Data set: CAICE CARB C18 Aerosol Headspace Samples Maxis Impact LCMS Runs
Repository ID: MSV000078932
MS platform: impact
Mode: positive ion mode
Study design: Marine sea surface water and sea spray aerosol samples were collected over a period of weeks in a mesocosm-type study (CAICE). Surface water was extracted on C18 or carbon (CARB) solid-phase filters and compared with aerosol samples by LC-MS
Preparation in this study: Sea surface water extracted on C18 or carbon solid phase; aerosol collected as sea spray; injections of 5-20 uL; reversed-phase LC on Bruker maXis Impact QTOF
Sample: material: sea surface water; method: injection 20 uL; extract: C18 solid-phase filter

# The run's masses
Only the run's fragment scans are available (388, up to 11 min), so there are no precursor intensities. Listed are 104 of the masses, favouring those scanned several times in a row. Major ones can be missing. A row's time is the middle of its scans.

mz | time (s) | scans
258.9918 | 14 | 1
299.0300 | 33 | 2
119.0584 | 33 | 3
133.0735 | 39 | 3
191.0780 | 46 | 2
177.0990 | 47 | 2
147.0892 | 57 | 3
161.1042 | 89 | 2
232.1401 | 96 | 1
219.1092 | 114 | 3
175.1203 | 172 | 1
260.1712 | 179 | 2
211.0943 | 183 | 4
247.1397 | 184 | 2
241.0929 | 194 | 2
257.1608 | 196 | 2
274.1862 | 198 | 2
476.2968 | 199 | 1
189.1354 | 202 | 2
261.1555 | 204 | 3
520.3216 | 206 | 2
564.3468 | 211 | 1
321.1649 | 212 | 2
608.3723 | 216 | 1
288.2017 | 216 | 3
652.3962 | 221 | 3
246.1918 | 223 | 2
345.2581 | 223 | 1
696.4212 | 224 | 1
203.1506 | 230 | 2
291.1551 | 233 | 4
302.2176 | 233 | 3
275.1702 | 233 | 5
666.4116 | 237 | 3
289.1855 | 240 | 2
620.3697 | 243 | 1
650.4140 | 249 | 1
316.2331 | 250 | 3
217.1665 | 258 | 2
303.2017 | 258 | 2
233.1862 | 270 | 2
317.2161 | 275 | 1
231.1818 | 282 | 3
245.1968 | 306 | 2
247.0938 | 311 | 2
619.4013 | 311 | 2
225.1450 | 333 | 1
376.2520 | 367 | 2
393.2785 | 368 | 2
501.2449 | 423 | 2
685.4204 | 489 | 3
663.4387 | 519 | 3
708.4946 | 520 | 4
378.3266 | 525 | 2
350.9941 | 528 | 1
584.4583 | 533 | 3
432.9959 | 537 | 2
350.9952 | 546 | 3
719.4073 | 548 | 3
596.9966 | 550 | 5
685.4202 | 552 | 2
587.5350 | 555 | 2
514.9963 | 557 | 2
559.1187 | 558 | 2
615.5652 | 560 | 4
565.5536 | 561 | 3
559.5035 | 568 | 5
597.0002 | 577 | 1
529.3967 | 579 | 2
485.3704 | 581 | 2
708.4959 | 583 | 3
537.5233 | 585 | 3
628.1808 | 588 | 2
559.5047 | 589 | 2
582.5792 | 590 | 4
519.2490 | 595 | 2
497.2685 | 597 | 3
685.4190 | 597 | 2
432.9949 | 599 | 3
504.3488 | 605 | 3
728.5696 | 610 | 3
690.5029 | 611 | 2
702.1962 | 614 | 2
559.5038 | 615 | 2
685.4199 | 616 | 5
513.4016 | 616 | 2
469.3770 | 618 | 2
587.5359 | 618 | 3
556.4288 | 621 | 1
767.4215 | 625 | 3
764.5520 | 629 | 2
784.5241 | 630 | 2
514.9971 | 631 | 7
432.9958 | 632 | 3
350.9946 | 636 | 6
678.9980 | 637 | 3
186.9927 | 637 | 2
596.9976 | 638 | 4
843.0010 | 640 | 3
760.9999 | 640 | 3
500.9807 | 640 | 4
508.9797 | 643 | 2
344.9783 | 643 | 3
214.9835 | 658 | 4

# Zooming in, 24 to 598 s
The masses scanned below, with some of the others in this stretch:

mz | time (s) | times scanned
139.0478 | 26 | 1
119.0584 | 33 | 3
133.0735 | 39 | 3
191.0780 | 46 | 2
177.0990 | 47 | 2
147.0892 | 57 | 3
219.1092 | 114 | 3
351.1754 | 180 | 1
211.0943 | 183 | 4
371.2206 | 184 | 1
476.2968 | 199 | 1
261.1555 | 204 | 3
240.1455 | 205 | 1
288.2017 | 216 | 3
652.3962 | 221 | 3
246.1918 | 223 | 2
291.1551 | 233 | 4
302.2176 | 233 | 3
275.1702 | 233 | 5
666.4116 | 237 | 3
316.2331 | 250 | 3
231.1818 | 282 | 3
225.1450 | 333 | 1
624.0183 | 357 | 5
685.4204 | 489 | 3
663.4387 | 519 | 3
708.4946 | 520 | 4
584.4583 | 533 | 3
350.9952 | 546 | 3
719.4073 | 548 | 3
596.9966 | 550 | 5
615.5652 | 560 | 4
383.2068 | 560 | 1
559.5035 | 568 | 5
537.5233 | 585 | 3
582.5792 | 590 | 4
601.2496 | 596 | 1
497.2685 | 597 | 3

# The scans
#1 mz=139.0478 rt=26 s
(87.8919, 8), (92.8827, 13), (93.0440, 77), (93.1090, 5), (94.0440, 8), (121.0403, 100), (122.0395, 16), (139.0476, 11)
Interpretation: [M+H]+ of C6H6N2O2; best candidate, uncertain: Urocanic acid, O=C(O)C=Cc1cnc[nH]1. This scan alone may not settle the call.
Possible structures for C6H6N2O2 [M+H]+ (probability): Urocanic acid, O=C(O)C=Cc1cnc[nH]1 69%; not listed 31%

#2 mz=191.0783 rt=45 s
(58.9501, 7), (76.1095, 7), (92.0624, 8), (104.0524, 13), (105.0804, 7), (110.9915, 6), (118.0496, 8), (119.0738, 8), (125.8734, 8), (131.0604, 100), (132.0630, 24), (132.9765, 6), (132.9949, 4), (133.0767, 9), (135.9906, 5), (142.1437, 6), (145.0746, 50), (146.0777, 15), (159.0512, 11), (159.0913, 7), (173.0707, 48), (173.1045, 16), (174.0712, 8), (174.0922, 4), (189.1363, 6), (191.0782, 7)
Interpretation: Best structure, with high confidence: Procodazole, O=C(O)CCc1nc2ccccc2[nH]1 (C10H10N2O2, [M+H]+). This scan alone may not settle the call.
Possible structures for C10H10N2O2 [M+H]+ (probability): Procodazole, O=C(O)CCc1nc2ccccc2[nH]1 93%; not listed 7%

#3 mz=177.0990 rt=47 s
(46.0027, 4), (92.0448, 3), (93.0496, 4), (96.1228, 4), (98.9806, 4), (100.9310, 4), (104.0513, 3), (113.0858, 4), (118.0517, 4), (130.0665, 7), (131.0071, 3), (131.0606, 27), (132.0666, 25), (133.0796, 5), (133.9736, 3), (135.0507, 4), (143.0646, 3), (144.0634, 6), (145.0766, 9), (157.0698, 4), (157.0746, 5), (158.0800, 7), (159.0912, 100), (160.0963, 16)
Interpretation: C10H13N2O+; most likely C10H12N2O as [M+H]+. No structure assigned.
Possible structures for C10H12N2O [M+H]+ (probability): 3-(1H-benzimidazol-2-yl)propan-1-ol, OCCCc1nc2ccccc2[nH]1 45%; not listed 55%

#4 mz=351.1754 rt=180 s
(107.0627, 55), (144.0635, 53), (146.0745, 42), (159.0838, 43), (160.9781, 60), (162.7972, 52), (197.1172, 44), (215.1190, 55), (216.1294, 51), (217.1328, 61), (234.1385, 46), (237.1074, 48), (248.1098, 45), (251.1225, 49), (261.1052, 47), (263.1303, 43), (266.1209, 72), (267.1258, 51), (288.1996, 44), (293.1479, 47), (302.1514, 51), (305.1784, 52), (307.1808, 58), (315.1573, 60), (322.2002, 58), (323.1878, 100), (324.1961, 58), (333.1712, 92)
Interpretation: Tentative composition C19H27O6+. The call may need more than this one scan.

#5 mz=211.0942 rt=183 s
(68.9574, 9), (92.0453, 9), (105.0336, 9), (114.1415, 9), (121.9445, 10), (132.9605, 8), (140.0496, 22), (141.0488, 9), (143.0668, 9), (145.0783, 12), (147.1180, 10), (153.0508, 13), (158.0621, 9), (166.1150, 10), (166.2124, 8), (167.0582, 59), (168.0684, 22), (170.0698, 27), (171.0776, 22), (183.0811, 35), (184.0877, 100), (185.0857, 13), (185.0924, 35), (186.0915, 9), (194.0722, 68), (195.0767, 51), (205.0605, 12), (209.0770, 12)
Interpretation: [M+H]+ of C12H10N4; a weak lead is 2,3-Phenazinediamine, Nc1cc2nc3ccccc3nc2cc1N or something close to it. Likely class: Diazanaphthalenes. This scan alone may not settle the call.
Possible structures for C12H10N4 [M+H]+ (probability): 2,3-Phenazinediamine, Nc1cc2nc3ccccc3nc2cc1N 39%; phenazine-2,8-diamine, Nc1ccc2nc3ccc(N)cc3nc2c1 4%; phenazine-2,7-diamine, Nc1ccc2nc3cc(N)ccc3nc2c1 4%; phenazine-1,3-diamine, Nc1cc(N)c2nc3ccccc3nc2c1 3%; not listed 50%

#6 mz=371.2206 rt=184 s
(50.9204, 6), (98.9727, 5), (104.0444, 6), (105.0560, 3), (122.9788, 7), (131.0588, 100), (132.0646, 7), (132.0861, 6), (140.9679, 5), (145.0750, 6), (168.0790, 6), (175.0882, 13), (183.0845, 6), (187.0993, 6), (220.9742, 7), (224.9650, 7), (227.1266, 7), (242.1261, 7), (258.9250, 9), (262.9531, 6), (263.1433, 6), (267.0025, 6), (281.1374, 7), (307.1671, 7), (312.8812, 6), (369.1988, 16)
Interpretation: Tentative composition C22H28N4Na+. This ion alone may not settle the call.

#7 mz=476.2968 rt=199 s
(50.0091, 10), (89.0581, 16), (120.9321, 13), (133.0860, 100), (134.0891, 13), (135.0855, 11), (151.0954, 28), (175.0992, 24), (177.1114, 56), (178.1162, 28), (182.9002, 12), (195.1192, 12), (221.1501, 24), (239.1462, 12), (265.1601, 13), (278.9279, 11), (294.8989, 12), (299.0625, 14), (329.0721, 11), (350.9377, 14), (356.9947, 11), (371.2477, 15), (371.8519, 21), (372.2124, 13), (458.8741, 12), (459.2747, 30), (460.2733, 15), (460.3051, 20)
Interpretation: Neutral losses: NH3 to 459.2747. Low-mass fragments fit 89.0581 C4H9O2+. Often a marker: 89.0581 (polyethylene glycol unit); isomers are possible.

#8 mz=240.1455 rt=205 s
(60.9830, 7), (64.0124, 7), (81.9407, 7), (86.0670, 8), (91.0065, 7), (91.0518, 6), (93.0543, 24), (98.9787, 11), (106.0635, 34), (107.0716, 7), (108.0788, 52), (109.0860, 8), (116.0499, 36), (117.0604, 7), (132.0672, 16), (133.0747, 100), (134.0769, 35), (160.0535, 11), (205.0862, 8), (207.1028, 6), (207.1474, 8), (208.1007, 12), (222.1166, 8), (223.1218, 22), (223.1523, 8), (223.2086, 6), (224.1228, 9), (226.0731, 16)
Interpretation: Best structure, with high confidence: Ditolylguanidine, Cc1ccccc1N=C(N)Nc1ccccc1C (C15H17N3, [M+H]+). This scan alone may not settle the call.
Possible structures for C15H17N3 [M+H]+ (probability): Ditolylguanidine, Cc1ccccc1N=C(N)Nc1ccccc1C 93%; not listed 7%

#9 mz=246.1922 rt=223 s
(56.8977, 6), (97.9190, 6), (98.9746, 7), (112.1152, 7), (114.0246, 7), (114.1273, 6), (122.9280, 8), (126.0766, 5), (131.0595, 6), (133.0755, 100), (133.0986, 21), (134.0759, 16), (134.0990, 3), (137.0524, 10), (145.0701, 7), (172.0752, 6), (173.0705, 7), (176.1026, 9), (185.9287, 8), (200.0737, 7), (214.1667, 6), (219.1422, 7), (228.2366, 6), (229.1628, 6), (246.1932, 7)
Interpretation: Low-mass fragments fit 114.1273 C7H16N+.

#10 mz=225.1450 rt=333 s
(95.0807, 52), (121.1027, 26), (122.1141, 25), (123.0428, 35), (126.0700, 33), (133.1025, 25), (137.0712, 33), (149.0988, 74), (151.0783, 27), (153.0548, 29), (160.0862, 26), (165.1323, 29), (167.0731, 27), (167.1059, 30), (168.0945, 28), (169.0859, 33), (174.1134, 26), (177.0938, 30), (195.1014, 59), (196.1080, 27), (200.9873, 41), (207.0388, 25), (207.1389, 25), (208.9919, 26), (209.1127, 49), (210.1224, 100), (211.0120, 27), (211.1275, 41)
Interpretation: Tentative composition C13H21O3+. This scan alone may not settle the call.

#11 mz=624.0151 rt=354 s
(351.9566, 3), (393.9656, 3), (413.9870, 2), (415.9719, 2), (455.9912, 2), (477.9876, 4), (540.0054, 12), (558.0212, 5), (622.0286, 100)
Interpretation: Reads as inorganic or metal-containing ion. This scan alone may not settle the call.

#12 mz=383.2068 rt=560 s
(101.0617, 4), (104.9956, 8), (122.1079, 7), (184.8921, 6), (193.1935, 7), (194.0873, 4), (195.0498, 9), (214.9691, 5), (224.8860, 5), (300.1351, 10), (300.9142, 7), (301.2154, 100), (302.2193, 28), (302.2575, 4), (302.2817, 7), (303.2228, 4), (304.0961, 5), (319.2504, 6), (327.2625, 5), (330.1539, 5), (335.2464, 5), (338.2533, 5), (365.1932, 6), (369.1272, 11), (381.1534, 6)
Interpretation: Tentative formulas, best first: C20H31O7+, score 0.67. If right, neutral C20H30O7, [M+H]+.

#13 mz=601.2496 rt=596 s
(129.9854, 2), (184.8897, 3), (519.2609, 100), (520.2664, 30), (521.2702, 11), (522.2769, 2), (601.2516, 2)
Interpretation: Tentative formulas, best first: C32H38N2NaO8+, score 0.11.

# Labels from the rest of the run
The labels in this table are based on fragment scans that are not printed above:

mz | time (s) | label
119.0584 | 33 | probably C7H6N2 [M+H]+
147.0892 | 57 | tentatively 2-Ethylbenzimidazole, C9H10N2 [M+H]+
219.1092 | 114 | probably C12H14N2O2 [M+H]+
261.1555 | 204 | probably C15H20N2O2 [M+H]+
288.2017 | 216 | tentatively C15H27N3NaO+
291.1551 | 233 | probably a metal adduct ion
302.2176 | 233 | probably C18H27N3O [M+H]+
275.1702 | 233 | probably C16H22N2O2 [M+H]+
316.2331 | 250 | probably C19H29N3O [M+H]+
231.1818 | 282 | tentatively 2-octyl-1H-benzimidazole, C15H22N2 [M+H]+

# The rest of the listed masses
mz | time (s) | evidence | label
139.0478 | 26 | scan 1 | tentatively Urocanic acid, C6H6N2O2 [M+H]+
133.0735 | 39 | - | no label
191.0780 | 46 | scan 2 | likely Procodazole, C10H10N2O2 [M+H]+
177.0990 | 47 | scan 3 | probably C10H12N2O [M+H]+
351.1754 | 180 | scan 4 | tentatively C19H27O6+
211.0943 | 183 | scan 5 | tentatively 2,3-Phenazinediamine or an isomer, C12H10N4 [M+H]+
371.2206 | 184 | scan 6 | tentatively C22H28N4Na+
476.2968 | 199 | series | probably an ethoxylated polymer, in a series 44.026 Da apart in neutral mass
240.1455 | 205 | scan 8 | likely Ditolylguanidine, C15H17N3 [M+H]+, usually a lab contaminant
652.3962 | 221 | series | probably an ethoxylated polymer, in a series 44.026 Da apart in neutral mass
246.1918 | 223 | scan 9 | no label
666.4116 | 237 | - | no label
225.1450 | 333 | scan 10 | tentatively C13H21O3+
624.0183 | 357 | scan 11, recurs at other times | probably an inorganic or metal-containing ion (perhaps background, or a peak's tail)
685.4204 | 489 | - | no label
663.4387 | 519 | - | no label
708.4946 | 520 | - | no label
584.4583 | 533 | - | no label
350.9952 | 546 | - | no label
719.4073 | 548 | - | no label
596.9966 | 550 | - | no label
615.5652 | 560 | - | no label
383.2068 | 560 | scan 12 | no label
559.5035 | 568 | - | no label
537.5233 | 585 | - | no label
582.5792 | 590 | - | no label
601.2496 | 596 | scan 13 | no label
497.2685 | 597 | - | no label